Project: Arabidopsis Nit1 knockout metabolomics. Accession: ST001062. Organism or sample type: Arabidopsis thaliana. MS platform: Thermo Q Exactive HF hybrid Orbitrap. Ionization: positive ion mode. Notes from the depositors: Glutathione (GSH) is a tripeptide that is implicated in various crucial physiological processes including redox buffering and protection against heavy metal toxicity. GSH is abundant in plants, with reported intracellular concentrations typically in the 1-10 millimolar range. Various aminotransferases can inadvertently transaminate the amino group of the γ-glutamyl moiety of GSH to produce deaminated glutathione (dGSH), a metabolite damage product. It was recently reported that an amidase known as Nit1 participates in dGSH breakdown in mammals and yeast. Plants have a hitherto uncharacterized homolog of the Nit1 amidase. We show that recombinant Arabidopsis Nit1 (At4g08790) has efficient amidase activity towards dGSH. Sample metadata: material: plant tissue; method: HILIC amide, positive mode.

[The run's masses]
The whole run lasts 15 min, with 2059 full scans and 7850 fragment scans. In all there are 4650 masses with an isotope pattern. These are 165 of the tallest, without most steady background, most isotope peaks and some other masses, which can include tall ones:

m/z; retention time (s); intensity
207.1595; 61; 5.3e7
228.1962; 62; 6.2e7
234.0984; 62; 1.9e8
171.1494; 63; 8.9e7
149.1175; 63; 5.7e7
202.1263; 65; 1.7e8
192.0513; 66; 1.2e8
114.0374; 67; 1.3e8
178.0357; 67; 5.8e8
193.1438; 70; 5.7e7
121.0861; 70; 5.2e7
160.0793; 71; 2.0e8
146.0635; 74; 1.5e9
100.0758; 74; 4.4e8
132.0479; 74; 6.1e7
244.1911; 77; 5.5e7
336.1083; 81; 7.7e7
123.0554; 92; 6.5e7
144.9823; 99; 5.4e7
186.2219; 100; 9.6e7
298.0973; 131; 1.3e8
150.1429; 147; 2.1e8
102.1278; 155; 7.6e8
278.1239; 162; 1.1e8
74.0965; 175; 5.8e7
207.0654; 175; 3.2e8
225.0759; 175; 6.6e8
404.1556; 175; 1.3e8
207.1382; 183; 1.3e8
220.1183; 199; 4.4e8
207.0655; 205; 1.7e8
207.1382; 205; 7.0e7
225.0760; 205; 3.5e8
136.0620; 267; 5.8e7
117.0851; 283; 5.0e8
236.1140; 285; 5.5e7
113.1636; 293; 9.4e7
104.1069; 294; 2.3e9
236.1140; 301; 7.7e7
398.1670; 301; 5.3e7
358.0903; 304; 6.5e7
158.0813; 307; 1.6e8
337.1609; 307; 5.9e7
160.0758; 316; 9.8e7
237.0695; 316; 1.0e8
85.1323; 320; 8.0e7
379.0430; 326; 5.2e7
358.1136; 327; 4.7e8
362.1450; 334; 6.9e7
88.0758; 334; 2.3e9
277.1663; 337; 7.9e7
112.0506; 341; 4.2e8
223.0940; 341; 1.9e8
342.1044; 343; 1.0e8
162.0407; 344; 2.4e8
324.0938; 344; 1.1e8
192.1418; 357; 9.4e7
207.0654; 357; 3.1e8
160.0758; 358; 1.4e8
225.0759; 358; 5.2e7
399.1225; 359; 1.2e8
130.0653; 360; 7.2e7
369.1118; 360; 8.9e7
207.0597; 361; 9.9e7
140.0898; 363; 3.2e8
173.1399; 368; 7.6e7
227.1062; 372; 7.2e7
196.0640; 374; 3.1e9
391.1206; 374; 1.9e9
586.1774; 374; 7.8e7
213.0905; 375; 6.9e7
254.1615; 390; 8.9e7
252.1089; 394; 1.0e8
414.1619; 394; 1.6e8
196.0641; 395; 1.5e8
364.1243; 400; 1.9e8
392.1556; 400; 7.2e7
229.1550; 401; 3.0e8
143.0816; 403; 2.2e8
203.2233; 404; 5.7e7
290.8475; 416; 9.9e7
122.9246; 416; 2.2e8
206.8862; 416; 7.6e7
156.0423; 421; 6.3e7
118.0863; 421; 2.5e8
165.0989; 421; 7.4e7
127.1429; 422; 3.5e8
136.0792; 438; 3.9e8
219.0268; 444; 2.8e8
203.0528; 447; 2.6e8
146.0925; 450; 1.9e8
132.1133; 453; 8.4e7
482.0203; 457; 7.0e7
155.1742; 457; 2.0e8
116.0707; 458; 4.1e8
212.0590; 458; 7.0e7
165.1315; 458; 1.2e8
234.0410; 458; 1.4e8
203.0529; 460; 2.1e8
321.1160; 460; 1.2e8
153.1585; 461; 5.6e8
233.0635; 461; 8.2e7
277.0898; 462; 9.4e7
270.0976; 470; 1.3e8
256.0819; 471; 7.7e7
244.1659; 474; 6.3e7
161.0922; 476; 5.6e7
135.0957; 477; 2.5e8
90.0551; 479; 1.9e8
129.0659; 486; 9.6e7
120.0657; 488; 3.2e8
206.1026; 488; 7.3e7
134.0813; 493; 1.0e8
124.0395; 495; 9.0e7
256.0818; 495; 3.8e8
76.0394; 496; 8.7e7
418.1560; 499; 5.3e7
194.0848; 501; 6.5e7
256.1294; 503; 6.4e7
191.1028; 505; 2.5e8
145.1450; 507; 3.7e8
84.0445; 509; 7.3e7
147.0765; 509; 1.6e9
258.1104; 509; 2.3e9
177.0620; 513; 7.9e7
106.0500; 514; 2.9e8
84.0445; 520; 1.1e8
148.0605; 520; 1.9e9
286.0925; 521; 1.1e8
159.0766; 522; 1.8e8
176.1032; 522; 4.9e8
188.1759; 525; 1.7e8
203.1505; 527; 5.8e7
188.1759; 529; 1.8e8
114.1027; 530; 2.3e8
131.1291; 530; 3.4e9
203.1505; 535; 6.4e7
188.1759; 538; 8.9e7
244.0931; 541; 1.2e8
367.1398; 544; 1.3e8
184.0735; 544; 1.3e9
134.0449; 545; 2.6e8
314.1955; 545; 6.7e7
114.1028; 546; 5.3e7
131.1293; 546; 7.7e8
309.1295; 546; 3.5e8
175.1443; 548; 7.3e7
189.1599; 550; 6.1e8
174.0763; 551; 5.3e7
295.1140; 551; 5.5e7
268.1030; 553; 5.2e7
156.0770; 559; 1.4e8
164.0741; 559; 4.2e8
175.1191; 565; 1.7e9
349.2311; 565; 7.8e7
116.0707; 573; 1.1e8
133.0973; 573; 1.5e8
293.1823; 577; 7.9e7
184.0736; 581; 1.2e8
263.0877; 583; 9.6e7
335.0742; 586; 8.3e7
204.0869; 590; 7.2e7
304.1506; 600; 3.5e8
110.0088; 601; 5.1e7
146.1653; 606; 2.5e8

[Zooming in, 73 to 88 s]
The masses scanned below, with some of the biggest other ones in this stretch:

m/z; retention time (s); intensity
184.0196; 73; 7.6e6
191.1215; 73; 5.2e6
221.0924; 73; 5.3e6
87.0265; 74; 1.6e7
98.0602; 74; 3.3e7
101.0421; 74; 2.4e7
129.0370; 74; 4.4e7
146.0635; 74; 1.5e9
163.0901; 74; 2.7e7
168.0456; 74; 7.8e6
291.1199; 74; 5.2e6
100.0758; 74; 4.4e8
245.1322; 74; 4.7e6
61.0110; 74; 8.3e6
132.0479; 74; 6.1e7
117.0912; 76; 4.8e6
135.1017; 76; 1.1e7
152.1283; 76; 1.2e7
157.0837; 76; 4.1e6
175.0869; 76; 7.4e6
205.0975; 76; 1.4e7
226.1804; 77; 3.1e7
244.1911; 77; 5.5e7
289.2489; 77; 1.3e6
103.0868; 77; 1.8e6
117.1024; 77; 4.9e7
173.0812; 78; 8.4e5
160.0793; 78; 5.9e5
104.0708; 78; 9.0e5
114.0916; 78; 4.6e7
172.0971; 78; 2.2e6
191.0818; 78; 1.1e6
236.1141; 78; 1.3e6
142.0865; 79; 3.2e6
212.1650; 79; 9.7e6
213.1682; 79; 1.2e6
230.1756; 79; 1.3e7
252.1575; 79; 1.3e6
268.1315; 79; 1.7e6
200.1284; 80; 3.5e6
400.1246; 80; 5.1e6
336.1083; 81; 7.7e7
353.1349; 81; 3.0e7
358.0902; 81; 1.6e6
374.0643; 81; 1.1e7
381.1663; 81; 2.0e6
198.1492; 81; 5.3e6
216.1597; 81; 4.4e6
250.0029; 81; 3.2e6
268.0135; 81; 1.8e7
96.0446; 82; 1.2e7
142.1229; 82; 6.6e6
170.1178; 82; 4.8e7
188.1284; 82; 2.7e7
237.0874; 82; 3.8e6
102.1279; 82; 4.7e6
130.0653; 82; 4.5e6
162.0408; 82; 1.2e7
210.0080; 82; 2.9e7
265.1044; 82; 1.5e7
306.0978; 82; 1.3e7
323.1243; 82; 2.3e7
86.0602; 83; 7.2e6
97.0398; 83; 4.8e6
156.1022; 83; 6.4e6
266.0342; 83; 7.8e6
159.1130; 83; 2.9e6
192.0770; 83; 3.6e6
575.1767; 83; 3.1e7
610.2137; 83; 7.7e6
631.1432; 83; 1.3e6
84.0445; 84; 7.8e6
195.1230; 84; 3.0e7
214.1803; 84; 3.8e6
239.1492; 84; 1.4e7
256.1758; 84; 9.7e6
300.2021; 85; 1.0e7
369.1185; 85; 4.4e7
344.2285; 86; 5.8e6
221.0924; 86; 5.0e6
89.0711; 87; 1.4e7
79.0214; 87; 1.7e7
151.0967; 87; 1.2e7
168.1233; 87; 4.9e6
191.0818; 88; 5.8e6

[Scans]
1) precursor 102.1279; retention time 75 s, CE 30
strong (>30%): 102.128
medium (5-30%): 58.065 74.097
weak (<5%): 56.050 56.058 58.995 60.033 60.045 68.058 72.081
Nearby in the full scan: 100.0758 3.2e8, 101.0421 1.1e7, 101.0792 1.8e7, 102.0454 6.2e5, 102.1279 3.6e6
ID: [M+H]+ of C6H15N, probably Triethylamine, CCN(CC)CC. (p = 0.75).
Fragment ions:
  58.065: C3H8N+ loss of C3H8
  72.081: C4H10N+ loss of C2H6
  74.097: C4H12N+ loss of C2H4
  102.128: C6H16N+ (precursor)
Candidates for C6H15N [M+H]+, with the chance of each:
  Triethylamine, CCN(CC)CC, p=0.75
  hexylamine, CCCCCCN, p=0.04
  something else, p=0.21

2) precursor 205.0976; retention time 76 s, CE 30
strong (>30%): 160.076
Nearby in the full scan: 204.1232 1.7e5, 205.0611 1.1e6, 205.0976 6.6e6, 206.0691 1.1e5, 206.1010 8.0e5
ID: C11H13N2O2+; most likely C11H12N2O2 as [M+H]+. No structure assigned. (p = 0.96).
Fragment ions:
  160.076: C10H10NO+ loss of CH3NO

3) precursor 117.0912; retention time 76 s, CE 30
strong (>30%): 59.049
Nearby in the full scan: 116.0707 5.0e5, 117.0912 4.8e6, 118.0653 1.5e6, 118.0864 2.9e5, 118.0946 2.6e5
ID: The ion is C6H13O2+. (p = 1.00).
Fragment ions:
  59.049: C3H7O+ loss of C3H6O

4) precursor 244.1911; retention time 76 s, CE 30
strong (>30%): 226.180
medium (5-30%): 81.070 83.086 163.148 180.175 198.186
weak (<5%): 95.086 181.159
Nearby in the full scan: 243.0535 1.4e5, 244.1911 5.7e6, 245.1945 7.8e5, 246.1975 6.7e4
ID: C13H26NO3+; most likely C13H25NO3 as [M+H]+. No structure assigned. (p = 0.99).
Fragment ions:
  81.070: C6H9+ loss of C7H17NO3
  83.086: C6H11+ loss of C7H15NO3
  95.086: C7H11+ loss of C6H15NO3
  163.148: C12H19+
  180.175: C12H22N+ loss of CH2O2 + H2O
  181.159: C12H21O+ loss of CH5NO2
  198.186: C12H24NO+ loss of CH2O2
  226.180: C13H24NO2+ loss of H2O
Candidates for C13H25NO3 [M+H]+, with the chance of each:
  13-amino-13-oxotridecanoic acid, NC(=O)CCCCCCCCCCCC(=O)O (in silico), p=0.21
  something else, p=0.79

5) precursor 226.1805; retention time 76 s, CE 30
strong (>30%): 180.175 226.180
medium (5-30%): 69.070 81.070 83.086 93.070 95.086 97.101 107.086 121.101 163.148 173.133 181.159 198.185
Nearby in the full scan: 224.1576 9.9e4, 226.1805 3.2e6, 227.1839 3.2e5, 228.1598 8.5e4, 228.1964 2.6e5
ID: Comes out with scan 4, and the two masses fit one molecule, C13H25NO3, as [M+H]+ there and [M+H-H2O]+ here. So this ion is probably C13H24NO2+.
Fragment ions:
  69.070: C5H9+ loss of C8H15NO2
  81.070: C6H9+ loss of C7H15NO2
  83.086: C6H11+ loss of C7H13NO2
  93.070: C7H9+ loss of C6H15NO2
  95.086: C7H11+ loss of C6H13NO2
  97.101: C7H13+ loss of C6H11NO2
  107.086: C8H11+ loss of C5H13NO2
  121.101: C9H13+ loss of C4H11NO2
  163.148: C12H19+ loss of CH5NO2
  180.175: C12H22N+ loss of CH2O2
  181.159: C12H21O+ loss of CH3NO
  226.180: C13H24NO2+ (precursor)

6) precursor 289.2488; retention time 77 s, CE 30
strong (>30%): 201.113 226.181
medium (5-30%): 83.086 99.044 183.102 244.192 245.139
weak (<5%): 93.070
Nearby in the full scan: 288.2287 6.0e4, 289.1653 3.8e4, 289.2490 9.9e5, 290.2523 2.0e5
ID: The ion is C15H33N2O3+. Another ion of the same compound would help confirm this. (p = 0.96).
Fragment ions:
  83.086: C6H11+
  93.070: C7H9+
  99.044: C5H7O2+
  226.181: C13H24NO2+
  244.192: C13H26NO3+ loss of C2H7N

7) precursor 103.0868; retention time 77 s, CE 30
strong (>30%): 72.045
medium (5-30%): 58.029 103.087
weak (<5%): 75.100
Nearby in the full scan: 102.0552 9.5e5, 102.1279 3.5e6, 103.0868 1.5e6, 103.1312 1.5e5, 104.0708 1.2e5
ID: C4H11N2O+; most likely C4H10N2O as [M+H]+. No structure assigned. (p = 0.99). Class: Organic carbonic acids and derivatives.
Fragment ions:
  58.029: C2H4NO+ loss of C2H7N
  72.045: C3H6NO+ loss of CH5N
  103.087: C4H11N2O+ (precursor)
Candidates for C4H10N2O [M+H]+, with the chance of each:
  Trimethylurea, CNC(=O)N(C)C, p=0.22
  something else, p=0.78

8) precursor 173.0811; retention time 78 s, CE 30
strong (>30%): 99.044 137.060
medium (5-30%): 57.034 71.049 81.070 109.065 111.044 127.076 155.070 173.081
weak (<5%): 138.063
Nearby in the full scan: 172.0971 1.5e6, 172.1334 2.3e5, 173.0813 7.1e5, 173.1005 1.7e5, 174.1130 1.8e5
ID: The ion is C8H13O4+. (p = 1.00).
Fragment ions:
  57.034: C3H5O+ loss of C5H8O3
  71.049: C4H7O+ loss of C4H6O3
  81.070: C6H9+ loss of C2H4O4
  99.044: C5H7O2+ loss of C3H6O2
  109.065: C7H9O+ loss of CH2O2 + H2O
  111.044: C6H7O2+ loss of C2H6O2
  127.076: C7H11O2+ loss of CH2O2
  137.060: C8H9O2+ loss of 2 H2O
  155.070: C8H11O3+ loss of H2O
  173.081: C8H13O4+ (precursor)

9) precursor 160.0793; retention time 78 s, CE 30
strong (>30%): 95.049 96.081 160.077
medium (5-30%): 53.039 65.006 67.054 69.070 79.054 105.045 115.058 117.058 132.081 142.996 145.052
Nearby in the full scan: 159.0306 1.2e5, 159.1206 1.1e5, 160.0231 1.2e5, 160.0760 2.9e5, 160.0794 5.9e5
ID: Losses from the precursor: CH3NO to 115.058. By mass alone: 96.081 C6H10N+, 69.070 C5H9+, 67.054 C5H7+, 53.039 C4H5+.

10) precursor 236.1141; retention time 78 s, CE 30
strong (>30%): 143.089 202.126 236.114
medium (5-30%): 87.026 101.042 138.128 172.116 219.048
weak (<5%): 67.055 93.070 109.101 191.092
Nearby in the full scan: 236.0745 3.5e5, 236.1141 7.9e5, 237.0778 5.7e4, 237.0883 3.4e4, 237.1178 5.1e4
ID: C10H22NOS2+; most likely C10H21NOS2 as [M+H]+. No structure assigned. (p = 0.74).
Fragment ions:
  67.055: C5H7+
  87.026: C4H7S+ loss of C6H15NOS
  93.070: C7H9+
  101.042: C5H9S+ loss of C5H13NOS
  109.101: C8H13+
  138.128: C9H16N+
  143.089: C8H15S+ loss of C2H7NOS
  172.116: C9H18NS+ loss of CH4OS
  191.092: C9H19S2+ loss of CH3NO
  202.126: C10H20NOS+ loss of H2S
  236.114: C10H22NOS2+ (precursor)
Candidates for C10H21NOS2 [M+H]+, with the chance of each:
  9-[(methylthio)nonyl]thiohydroximic acid, CSCCCCCCCCC(S)=NO, p=0.07
  C[S+]([O-])CCCCCCCCNC=S (in silico), p=0.04
  something else, p=0.89

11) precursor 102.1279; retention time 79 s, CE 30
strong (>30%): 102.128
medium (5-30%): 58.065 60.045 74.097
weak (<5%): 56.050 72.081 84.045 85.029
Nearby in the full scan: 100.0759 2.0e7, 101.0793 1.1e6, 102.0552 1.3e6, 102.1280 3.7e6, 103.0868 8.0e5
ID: C6H16N+; most likely C6H15N as [M+H]+. No structure assigned. (p = 0.89).
Fragment ions:
  58.065: C3H8N+ loss of C3H8
  72.081: C4H10N+ loss of C2H6
  74.097: C4H12N+ loss of C2H4
  102.128: C6H16N+ (precursor)
Candidates for C6H15N [M+H]+, with the chance of each:
  Triethylamine, CCN(CC)CC, p=0.33
  something else, p=0.67

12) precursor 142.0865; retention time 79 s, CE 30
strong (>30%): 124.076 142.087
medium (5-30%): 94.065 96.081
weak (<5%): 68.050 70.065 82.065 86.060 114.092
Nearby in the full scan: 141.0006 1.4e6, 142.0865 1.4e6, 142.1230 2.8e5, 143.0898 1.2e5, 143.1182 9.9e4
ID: The ion is C7H12NO2+. (p = 1.00).
Fragment ions:
  68.050: C4H6N+ loss of C3H6O2
  70.065: C4H8N+ loss of C3H4O2
  82.065: C5H8N+ loss of C2H4O2
  86.060: C4H8NO+ loss of C3H4O
  94.065: C6H8N+ loss of CH4O2
  96.081: C6H10N+ loss of CH2O2
  114.092: C6H12NO+ loss of CO
  124.076: C7H10NO+ loss of H2O
  142.087: C7H12NO2+ (precursor)
Candidates for C7H11NO2 [M+H]+, with the chance of each:
  O=C1CCN2CCC(O)C12 (in silico), p=0.07
  2-oxa-6-azatricyclo[4.2.1.03,7]nonan-8-ol, OC1C2CN3CCC(O2)C13, p=0.07
  6-hydroxy-2,3,5,6,7,8-hexahydropyrrolizin-1-one, O=C1CCN2CC(O)CC12, p=0.04
  something else, p=0.82

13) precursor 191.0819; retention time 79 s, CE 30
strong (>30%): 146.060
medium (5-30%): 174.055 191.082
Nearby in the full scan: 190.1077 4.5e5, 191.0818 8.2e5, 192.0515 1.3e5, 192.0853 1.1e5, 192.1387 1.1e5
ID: C10H11N2O2+; most likely C10H10N2O2 as [M+H]+. No structure assigned. (p = 0.85).
Fragment ions:
  146.060: C9H8NO+ loss of CH3NO
  174.055: C10H8NO2+ loss of NH3
  191.082: C10H11N2O2+ (precursor)

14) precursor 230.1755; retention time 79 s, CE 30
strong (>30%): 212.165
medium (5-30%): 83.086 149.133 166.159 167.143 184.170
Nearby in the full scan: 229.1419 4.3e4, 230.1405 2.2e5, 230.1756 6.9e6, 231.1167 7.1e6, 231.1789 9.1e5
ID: C12H24NO3+; most likely C12H23NO3 as [M+H]+. No structure assigned. (p = 0.98).
Fragment ions:
  83.086: C6H11+ loss of C6H13NO3
  149.133: C11H17+
  166.159: C11H20N+ loss of CH2O2 + H2O
  167.143: C11H19O+ loss of CH5NO2
  184.170: C11H22NO+ loss of CH2O2
  212.165: C12H22NO2+ loss of H2O
Candidates for C12H23NO3 [M+H]+, with the chance of each:
  12-amino-12-oxododecanoic acid, NC(=O)CCCCCCCCCCC(=O)O (in silico), p=0.21
  something else, p=0.79

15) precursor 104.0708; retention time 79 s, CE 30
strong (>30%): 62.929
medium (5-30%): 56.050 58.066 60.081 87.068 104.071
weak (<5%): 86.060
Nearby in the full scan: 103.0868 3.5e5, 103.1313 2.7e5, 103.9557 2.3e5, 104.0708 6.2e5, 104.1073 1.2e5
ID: C4H10NO2+; most likely C4H9NO2 as [M+H]+. No structure assigned.

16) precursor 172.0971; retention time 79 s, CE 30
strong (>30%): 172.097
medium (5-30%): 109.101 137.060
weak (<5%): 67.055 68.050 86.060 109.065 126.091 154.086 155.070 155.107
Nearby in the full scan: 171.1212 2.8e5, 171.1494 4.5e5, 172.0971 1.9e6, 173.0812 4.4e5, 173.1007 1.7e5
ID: The ion is C8H14NO3+. (p = 1.00).
Fragment ions:
  67.055: C5H7+ loss of C3H7NO3
  68.050: C4H6N+ loss of C4H8O3
  86.060: C4H8NO+ loss of C4H6O2
  109.065: C7H9O+ loss of CH5NO2
  126.091: C7H12NO+ loss of CH2O2
  137.060: C8H9O2+ loss of H2O + NH3
  154.086: C8H12NO2+ loss of H2O
  155.070: C8H11O3+ loss of NH3
  172.097: C8H14NO3+ (precursor)
Candidates for C8H13NO3 [M+H]+, with the chance of each:
  3-hydroxy-8-azabicyclo[3.2.1]octane-3-carboxylic acid, O=C(O)C1(O)CC2CCC(C1)N2, p=0.10
  something else, p=0.90

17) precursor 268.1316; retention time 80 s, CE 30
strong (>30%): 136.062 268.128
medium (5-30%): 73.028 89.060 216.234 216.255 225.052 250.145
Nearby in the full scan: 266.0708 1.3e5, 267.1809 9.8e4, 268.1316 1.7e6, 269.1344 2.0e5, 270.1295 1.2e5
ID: Comes out with scan 14, and the two masses fit one molecule, C12H23NO3, as [M+H]+ there and [M+K]+ here. Without that clue: By mass alone: 136.062 C5H6N5+, 89.060 C4H9O2+, 73.028 C3H5O2+. Possible markers: 136.062 (protonated adenine), 89.060 (polyethylene glycol unit).

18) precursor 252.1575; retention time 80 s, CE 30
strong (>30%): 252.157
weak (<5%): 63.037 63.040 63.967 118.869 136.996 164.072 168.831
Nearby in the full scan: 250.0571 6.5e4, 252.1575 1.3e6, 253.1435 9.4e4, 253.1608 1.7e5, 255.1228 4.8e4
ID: Appears at about the same time as scan 14, and together they fit one molecule, C12H23NO3, as [M+H]+ there and [M+Na]+ here. That would make the ion C12H23NNaO3+.

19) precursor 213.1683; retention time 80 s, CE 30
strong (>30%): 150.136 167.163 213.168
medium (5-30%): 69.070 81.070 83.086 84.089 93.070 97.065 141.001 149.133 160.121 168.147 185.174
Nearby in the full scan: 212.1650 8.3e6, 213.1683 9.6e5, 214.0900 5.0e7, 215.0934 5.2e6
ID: Losses from the precursor: CO to 185.174, CH3NO to 168.147, CH2O2 to 167.163. By mass alone: 83.086 C6H11+, 81.070 C6H9+, 69.070 C5H9+.

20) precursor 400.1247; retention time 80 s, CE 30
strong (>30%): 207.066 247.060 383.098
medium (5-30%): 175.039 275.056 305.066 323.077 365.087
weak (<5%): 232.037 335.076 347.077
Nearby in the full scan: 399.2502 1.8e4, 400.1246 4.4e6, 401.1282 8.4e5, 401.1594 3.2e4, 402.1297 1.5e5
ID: C17H22NO10+; most likely C17H18O10 as [M+NH4]+. No structure assigned. (p = 0.93).
Fragment ions:
  175.039: C10H7O3+
  207.066: C11H11O4+ loss of C6H11NO6
  247.060: C13H11O5+ loss of C4H11NO5
  275.056: C14H11O6+
  305.066: C15H13O7+
  323.077: C15H15O8+ loss of C2H7NO2
  335.076: C16H15O8+
  347.077: C17H15O8+ loss of 2 H2O + NH3
  365.087: C17H17O9+ loss of H2O + NH3
  383.098: C17H19O10+ loss of NH3

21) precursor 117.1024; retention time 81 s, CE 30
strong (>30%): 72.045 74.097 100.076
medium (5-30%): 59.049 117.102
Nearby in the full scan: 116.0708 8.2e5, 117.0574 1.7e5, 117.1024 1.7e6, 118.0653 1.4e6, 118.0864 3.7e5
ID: [M+H]+ of C5H12N2O, probably 1,1-diethylurea, CCN(CC)C(N)=O. (p = 0.75).
Fragment ions:
  59.049: C3H7O+ loss of C2H6N2
  72.045: C3H6NO+ loss of C2H7N
  74.097: C4H12N+ loss of HNCO
  100.076: C5H10NO+ loss of NH3
  117.102: C5H13N2O+ (precursor)
Candidates for C5H12N2O [M+H]+, with the chance of each:
  1,1-diethylurea, CCN(CC)C(N)=O, p=0.75
  something else, p=0.25

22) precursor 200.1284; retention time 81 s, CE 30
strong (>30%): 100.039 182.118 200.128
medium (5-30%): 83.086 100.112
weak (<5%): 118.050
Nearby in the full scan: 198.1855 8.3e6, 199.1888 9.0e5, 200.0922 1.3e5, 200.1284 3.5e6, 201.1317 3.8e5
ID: [M+H]+ of C10H17NO3, probably 4-(cyclohexylamino)-4-oxobutanoic acid, O=C(O)CCC(=O)NC1CCCCC1. (p = 0.72).
Fragment ions:
  83.086: C6H11+ loss of C4H7NO3
  100.039: C4H6NO2+ loss of C6H12O
  100.112: C6H14N+ loss of C4H4O3
  118.050: C4H8NO3+ loss of C6H10
  182.118: C10H16NO2+ loss of H2O
  200.128: C10H18NO3+ (precursor)
Candidates for C10H17NO3 [M+H]+, with the chance of each:
  4-(cyclohexylamino)-4-oxobutanoic acid, O=C(O)CCC(=O)NC1CCCCC1, p=0.72
  something else, p=0.28

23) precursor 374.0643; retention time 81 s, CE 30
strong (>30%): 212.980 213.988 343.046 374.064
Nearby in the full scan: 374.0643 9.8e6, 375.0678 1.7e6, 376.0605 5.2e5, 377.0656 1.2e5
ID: [M+K]+ of C16H17NO7; a weak lead is COn1cc(CC2(O)C(=O)OC3C(O)COC32O)c2ccccc21 or something close to it. Another ion of the same compound would help confirm this. (p = 0.63).
Fragment ions:
  212.980: C6H6KO6+ loss of C10H11NO
  343.046: C15H14KNO6+•
  374.064: C16H17KNO7+ (precursor)

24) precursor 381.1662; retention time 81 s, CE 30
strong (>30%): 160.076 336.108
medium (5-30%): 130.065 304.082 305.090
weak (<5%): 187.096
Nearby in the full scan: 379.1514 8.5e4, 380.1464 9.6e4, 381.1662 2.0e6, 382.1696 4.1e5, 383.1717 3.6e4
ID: C18H25N2O7+; most likely C18H24N2O7 as [M+H]+. No structure assigned. (p = 0.74).
Fragment ions:
  130.065: C9H8N+
  160.076: C10H10NO+
  187.096: C9H15O4+ loss of C9H10N2O3
  304.082: C15H14NO6+
  305.090: C15H15NO6+•
  336.108: C16H18NO7+ loss of C2H7N

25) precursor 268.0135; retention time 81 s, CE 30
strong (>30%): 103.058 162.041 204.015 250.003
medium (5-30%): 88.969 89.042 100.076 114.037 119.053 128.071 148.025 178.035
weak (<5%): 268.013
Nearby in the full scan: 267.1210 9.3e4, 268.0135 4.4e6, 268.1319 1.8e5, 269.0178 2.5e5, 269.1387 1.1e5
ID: C8H14NO3S3+; most likely C8H13NO3S3 as [M+H]+. No structure assigned. (p = 0.70).
Fragment ions:
  88.969: C2HO2S+ loss of C6H13NOS2
  89.042: C4H9S+ loss of C4H5NO3S2
  100.076: C5H10NO+ loss of C3H4O2S3
  103.058: C5H11S+ loss of C3H3NO3S2
  114.037: C5H8NS+ loss of C3H6O3S2
  119.053: C5H11OS+ loss of C3H3NO2S2
  128.071: C6H10NO2+ loss of C2H4OS3
  148.025: C5H10NS2+ loss of C3H4O3S
  162.041: C6H12NS2+ loss of C2H2O3S
  178.035: C6H12NOS2+ loss of C2H2O2S
  204.015: C7H10NO2S2+ loss of CH4OS
  250.003: C8H12NO2S3+ loss of H2O
  268.013: C8H14NO3S3+ (precursor)

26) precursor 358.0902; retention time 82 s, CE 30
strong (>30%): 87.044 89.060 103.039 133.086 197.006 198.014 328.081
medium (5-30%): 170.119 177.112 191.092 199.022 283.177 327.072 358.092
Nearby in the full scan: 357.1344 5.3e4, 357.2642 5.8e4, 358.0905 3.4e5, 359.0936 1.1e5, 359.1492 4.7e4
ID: Elutes with scan 23, and together they fit one molecule, C16H17NO7, as [M+K]+ there and [M+Na]+ here. [M+Na]+ of C16H17NO7; a weak lead is COn1cc(CC2(O)C(=O)OC3C(O)COC32O)c2ccccc21 or something close to it. Another ion of the same compound would help confirm this. (p = 0.63).
Fragment ions:
  87.044: C4H7O2+
  89.060: C4H9O2+
  103.039: C4H7O3+
  133.086: C6H13O3+
  197.006: C6H6NaO6+ loss of C10H11NO
  199.022: C6H8NaO6+ loss of C10H9NO
  327.072: C15H14NNaO6+•
  328.081: C15H15NNaO6+ loss of CH2O
  358.092: C16H17NNaO7+ (precursor)

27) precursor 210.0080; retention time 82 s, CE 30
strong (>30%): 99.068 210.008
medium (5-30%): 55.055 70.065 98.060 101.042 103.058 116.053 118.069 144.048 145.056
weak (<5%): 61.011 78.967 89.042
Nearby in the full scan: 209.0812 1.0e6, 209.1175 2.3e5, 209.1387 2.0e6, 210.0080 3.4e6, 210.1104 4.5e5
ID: By mass alone: 70.065 C4H8N+, 55.055 C4H7+.

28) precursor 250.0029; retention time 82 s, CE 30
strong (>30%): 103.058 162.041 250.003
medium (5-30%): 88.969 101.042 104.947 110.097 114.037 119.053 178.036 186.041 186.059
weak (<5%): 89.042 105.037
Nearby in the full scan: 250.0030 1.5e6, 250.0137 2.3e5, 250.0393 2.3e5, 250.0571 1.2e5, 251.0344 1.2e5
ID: Comes out with scan 25, and together they fit one molecule, C8H13NO3S3, as [M+H]+ there and [M+H-H2O]+ here. That would make the ion C8H12NO2S3+.
Fragment ions:
  88.969: C2HO2S+ loss of C6H11NS2
  89.042: C4H9S+ loss of C4H3NO2S2
  101.042: C5H9S+ loss of C3H3NO2S2
  103.058: C5H11S+ loss of C3HNO2S2
  104.947: C2HOS2+ loss of C6H11NOS
  105.037: C4H9OS+ loss of C4H3NOS2
  110.097: C7H12N+ loss of CO2S3
  114.037: C5H8NS+ loss of C3H4O2S2
  119.053: C5H11OS+ loss of C3HNOS2
  162.041: C6H12NS2+ loss of C2O2S
  178.036: C6H12NOS2+ loss of C2OS
  186.041: C8H12NS2+ loss of O2S
  186.059: C8H12NO2S+ loss of S2
  250.003: C8H12NO2S3+ (precursor)

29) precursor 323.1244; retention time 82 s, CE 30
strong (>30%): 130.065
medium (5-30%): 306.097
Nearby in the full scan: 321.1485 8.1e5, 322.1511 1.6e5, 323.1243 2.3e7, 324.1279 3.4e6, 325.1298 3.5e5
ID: The ion is C15H19N2O6+. (p = 0.99).
Fragment ions:
  130.065: C9H8N+ loss of C6H11NO6
  306.097: C15H16NO6+ loss of NH3
Candidates for C15H15NO6 [M+NH4]+, with the chance of each:
  O=C1OC2C(O)COC2(O)C1(O)Cc1c[nH]c2ccccc12, p=0.18
  O=C1OC2C(O)COC2(OCc2c[nH]c3ccccc23)C1O, p=0.06
  something else, p=0.76

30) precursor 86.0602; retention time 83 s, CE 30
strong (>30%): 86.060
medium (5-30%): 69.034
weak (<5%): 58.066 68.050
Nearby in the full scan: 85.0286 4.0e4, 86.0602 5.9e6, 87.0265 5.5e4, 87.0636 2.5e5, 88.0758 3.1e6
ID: [M+H]+ of C4H7NO; a weak lead is 2-Pyrrolidinone, OC1=NCCC1 or something close to it. (p = 0.67).
Fragment ions:
  58.066: C3H8N+ loss of CO
  68.050: C4H6N+ loss of H2O
  69.034: C4H5O+ loss of NH3
  86.060: C4H8NO+ (precursor)
Candidates, with the chance of each:
  2-Pyrrolidinone, OC1=NCCC1 as [M+H]+, p=0.33
  gamma-Aminobutyric acid, NCCCC(=O)O as [M+H-H2O]+, p=0.05
  something else, p=0.62

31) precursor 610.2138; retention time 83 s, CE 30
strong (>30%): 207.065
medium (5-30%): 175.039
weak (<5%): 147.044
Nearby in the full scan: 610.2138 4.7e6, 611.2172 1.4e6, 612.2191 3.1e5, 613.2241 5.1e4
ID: [M+NH4]+ of C28H32O14: Disinapoyl Hexoside, COc1cc(C=CC(=O)OC2OC(CO)C(O)C(O)C2OC(=O)C=Cc2cc(OC)c(O)c(OC)c2)cc(OC)c1O, or an isomer much like it. (p = 0.96).
Fragment ions:
  147.044: C9H7O2+
  175.039: C10H7O3+
  207.065: C11H11O4+
Candidates for C28H32O14 [M+NH4]+, with the chance of each:
  Disinapoyl Hexoside, COc1cc(C=CC(=O)OC2OC(CO)C(O)C(O)C2OC(=O)C=Cc2cc(OC)c(O)c(OC)c2)cc(OC)c1O, p=0.25
  COc1cc(C=CC(=O)OC2OC(CO)C(O)C(OC(=O)C=Cc3cc(OC)c(O)c(OC)c3)C2O)cc(OC)c1O, p=0.17
  COc1cc(C=CC(=O)OCC2OC(O)C(O)C(OC(=O)C=Cc3cc(OC)c(O)c(OC)c3)C2O)cc(OC)c1O (in silico), p=0.04
  COc1cc(C=CC(=O)OCC2OC(OC(=O)C=Cc3cc(OC)c(O)c(OC)c3)C(O)C(O)C2O)cc(OC)c1O, p=0.03
  something else, p=0.51

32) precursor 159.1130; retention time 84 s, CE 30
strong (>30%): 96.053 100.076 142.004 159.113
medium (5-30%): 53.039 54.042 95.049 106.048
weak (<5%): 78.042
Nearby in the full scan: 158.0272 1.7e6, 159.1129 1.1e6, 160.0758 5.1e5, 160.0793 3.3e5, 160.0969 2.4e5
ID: C7H15N2O2+; most likely C7H14N2O2 as [M+H]+. No structure assigned. (p = 0.71).
Fragment ions:
  53.039: C4H5+ loss of C3H10N2O2
  95.049: C6H7O+
  100.076: C5H10NO+ loss of C2H5NO
  159.113: C7H15N2O2+ (precursor)
Candidates for C7H14N2O2 [M+H]+, with the chance of each:
  3-morpholin-4-ylpropanamide, NC(=O)CCN1CCOCC1, p=0.44
  something else, p=0.56

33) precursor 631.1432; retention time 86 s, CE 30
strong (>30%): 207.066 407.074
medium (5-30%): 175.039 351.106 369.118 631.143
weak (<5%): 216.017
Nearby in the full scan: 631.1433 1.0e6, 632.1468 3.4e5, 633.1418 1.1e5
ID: Comes out with scan 31, and the two masses fit one molecule, C28H32O14, as [M+NH4]+ there and [M+K]+ here. [M+K]+ of C28H32O14; a weak lead is Disinapoyl Hexoside, COc1cc(C=CC(=O)OC2OC(CO)C(O)C(O)C2OC(=O)C=Cc2cc(OC)c(O)c(OC)c2)cc(OC)c1O or something close to it. (p = 0.50). Class: Cinnamic acids and derivatives.
Fragment ions:
  175.039: C10H7O3+
  207.066: C11H11O4+
  351.106: C12H24KO9+
  369.118: C17H21O9+
  407.074: C17H20KO9+
  631.143: C28H32KO14+ (precursor)

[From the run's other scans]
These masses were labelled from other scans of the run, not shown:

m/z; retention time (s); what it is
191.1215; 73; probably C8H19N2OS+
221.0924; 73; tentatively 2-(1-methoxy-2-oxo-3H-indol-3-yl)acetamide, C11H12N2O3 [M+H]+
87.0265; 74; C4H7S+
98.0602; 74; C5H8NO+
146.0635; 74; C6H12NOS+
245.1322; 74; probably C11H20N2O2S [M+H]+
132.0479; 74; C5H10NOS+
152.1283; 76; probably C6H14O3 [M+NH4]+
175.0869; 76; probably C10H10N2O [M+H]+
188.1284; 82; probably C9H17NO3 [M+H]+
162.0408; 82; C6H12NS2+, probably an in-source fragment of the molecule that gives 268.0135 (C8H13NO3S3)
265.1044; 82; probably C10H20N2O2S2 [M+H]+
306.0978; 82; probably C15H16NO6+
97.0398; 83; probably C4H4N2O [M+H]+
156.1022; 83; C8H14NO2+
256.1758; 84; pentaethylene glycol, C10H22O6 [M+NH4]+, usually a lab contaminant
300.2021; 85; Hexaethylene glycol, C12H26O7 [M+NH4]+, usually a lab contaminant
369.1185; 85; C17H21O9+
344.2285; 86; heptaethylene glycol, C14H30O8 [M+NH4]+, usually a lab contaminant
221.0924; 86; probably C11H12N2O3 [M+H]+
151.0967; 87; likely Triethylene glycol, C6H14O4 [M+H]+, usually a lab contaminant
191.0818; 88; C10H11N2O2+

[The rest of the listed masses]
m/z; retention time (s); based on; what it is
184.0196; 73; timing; probably [M+K]+ of the molecule that gives 146.0635 (C6H11NOS)
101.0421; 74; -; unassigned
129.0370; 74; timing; probably [M+H-NH3]+ of the molecule that gives 146.0635 (C6H11NOS)
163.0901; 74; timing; probably [M+NH4]+ of the molecule that gives 146.0635 (C6H11NOS)
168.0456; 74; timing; probably [M+Na]+ of the molecule that gives 146.0635 (C6H11NOS)
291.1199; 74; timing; probably [2M+H]+ of the molecule that gives 146.0635 (C6H11NOS)
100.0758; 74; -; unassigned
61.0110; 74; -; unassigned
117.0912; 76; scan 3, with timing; probably [M+H-H2O]+ of the molecule that gives 152.1283 (C6H14O3)
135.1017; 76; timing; probably [M+H]+ of the molecule that gives 152.1283 (C6H14O3)
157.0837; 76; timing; probably [M+Na]+ of the molecule that gives 152.1283 (C6H14O3)
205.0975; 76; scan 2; probably C11H12N2O2 [M+H]+
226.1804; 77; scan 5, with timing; probably [M+H-H2O]+ of the molecule that gives 244.1911 (C13H25NO3)
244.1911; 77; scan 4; probably C13H25NO3 [M+H]+
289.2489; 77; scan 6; probably C15H33N2O3+
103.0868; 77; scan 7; probably C4H10N2O [M+H]+
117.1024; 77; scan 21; likely 1,1-diethylurea, C5H12N2O [M+H]+, usually a lab contaminant
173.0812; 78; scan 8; C8H13O4+
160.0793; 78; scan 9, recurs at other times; unassigned (perhaps background, or a peak's tail)
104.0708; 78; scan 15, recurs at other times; probably C4H9NO2 [M+H]+ (perhaps background, or a peak's tail)
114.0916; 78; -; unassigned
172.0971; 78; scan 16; C8H14NO3+
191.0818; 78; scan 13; probably C10H10N2O2 [M+H]+
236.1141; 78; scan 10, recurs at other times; probably C10H21NOS2 [M+H]+ (perhaps background, or a peak's tail)
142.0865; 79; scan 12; C7H12NO2+
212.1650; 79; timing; probably [M+H-H2O]+ of the molecule that gives 230.1756 (C12H23NO3)
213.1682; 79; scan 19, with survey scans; probably an isotope peak of 212.1650
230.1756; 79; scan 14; probably C12H23NO3 [M+H]+
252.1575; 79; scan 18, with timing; probably [M+Na]+ of the molecule that gives 230.1756 (C12H23NO3)
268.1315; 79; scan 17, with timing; probably [M+K]+ of the molecule that gives 230.1756 (C12H23NO3)
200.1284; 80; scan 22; likely 4-(cyclohexylamino)-4-oxobutanoic acid, C10H17NO3 [M+H]+
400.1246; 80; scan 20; probably C17H18O10 [M+NH4]+
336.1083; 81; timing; probably [M+H]+ of the molecule that gives 374.0643 (tentatively COn1cc(CC2(O)C(=O)OC3C(O)COC32O)c2ccccc21 or an isomer)
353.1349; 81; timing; probably [M+NH4]+ of the molecule that gives 374.0643 (tentatively COn1cc(CC2(O)C(=O)OC3C(O)COC32O)c2ccccc21 or an isomer)
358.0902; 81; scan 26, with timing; probably [M+Na]+ of the molecule that gives 374.0643 (tentatively COn1cc(CC2(O)C(=O)OC3C(O)COC32O)c2ccccc21 or an isomer)
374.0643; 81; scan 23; tentatively COn1cc(CC2(O)C(=O)OC3C(O)COC32O)c2ccccc21 or an isomer, C16H17NO7 [M+K]+
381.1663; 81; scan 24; probably C18H24N2O7 [M+H]+
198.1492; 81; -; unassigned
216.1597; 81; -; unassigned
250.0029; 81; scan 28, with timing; probably [M+H-H2O]+ of the molecule that gives 268.0135 (C8H13NO3S3)
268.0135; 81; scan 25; probably C8H13NO3S3 [M+H]+
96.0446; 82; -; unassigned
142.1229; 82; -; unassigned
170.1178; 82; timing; probably [M+H-H2O]+ of the molecule that gives 188.1284 (C9H17NO3)
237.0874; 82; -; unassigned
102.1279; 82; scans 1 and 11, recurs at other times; likely Triethylamine, C6H15N [M+H]+, usually a lab contaminant (perhaps background, or a peak's tail)
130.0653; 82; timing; probably an in-source fragment of the molecule that gives 323.1243 (C15H19N2O6+)
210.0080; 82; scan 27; unassigned
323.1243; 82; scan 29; C15H19N2O6+
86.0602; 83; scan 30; tentatively 2-Pyrrolidinone or an isomer, C4H7NO [M+H]+
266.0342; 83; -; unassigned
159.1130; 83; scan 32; probably C7H14N2O2 [M+H]+
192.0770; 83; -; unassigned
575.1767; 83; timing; probably [M+H-H2O]+ of the molecule that gives 610.2137 (Disinapoyl Hexoside or an isomer)
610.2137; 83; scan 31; Disinapoyl Hexoside or an isomer, C28H32O14 [M+NH4]+
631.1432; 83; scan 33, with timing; probably [M+K]+ of the molecule that gives 610.2137 (Disinapoyl Hexoside or an isomer)
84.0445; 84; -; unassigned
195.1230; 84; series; likely a PEG-type polymer or detergent, in a series 44.026 Da apart in neutral mass
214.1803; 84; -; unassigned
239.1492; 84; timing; probably [M+H]+ of the molecule that gives 256.1758 (pentaethylene glycol), usually a lab contaminant
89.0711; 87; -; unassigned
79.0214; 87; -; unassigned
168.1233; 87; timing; probably [M+NH4]+ of the molecule that gives 151.0967 (likely Triethylene glycol), usually a lab contaminant

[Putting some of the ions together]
- At 74 s, 6 masses probably come from one molecule, C6H11NOS: 146.0635 [M+H]+, 168.0456 [M+Na]+, 163.0901 [M+NH4]+, 184.0196 [M+K]+, 291.1199 [2M+H]+ and 129.0370 [M+H-NH3]+.
- At 76 s, 4 masses probably come from one molecule, C6H14O3: 152.1283 [M+NH4]+, 135.1017 [M+H]+, 157.0837 [M+Na]+ and 117.0912 [M+H-H2O]+.
- At 77 s, 2 masses probably come from one molecule, C13H25NO3: 244.1911 [M+H]+ and 226.1804 [M+H-H2O]+.
- At 79 s, 4 masses probably come from one molecule, C12H23NO3: 230.1756 [M+H]+, 252.1575 [M+Na]+, 268.1315 [M+K]+ and 212.1650 [M+H-H2O]+.
- At 81 s, 4 masses probably come from one molecule, tentatively COn1cc(CC2(O)C(=O)OC3C(O)COC32O)c2ccccc21 or an isomer (C16H17NO7): 374.0643 [M+K]+, 336.1083 [M+H]+, 358.0902 [M+Na]+ and 353.1349 [M+NH4]+.
- At 81 s, 3 masses probably come from one molecule, C8H13NO3S3: 268.0135 [M+H]+, 250.0029 [M+H-H2O]+ and 162.0408 fragment.
- At 82 s, 2 masses probably come from one molecule, C9H17NO3: 188.1284 [M+H]+ and 170.1178 [M+H-H2O]+.
- At 83 s, 3 masses probably come from one molecule, Disinapoyl Hexoside or an isomer (C28H32O14): 610.2137 [M+NH4]+, 631.1432 [M+K]+ and 575.1767 [M+H-H2O]+.
- At 84 s, 2 masses probably come from one molecule, pentaethylene glycol (C10H22O6), usually a lab contaminant: 256.1758 [M+NH4]+ and 239.1492 [M+H]+.
- At 87 s, 2 masses probably come from one molecule, likely Triethylene glycol (C6H14O4), usually a lab contaminant: 151.0967 [M+H]+ and 168.1233 [M+NH4]+.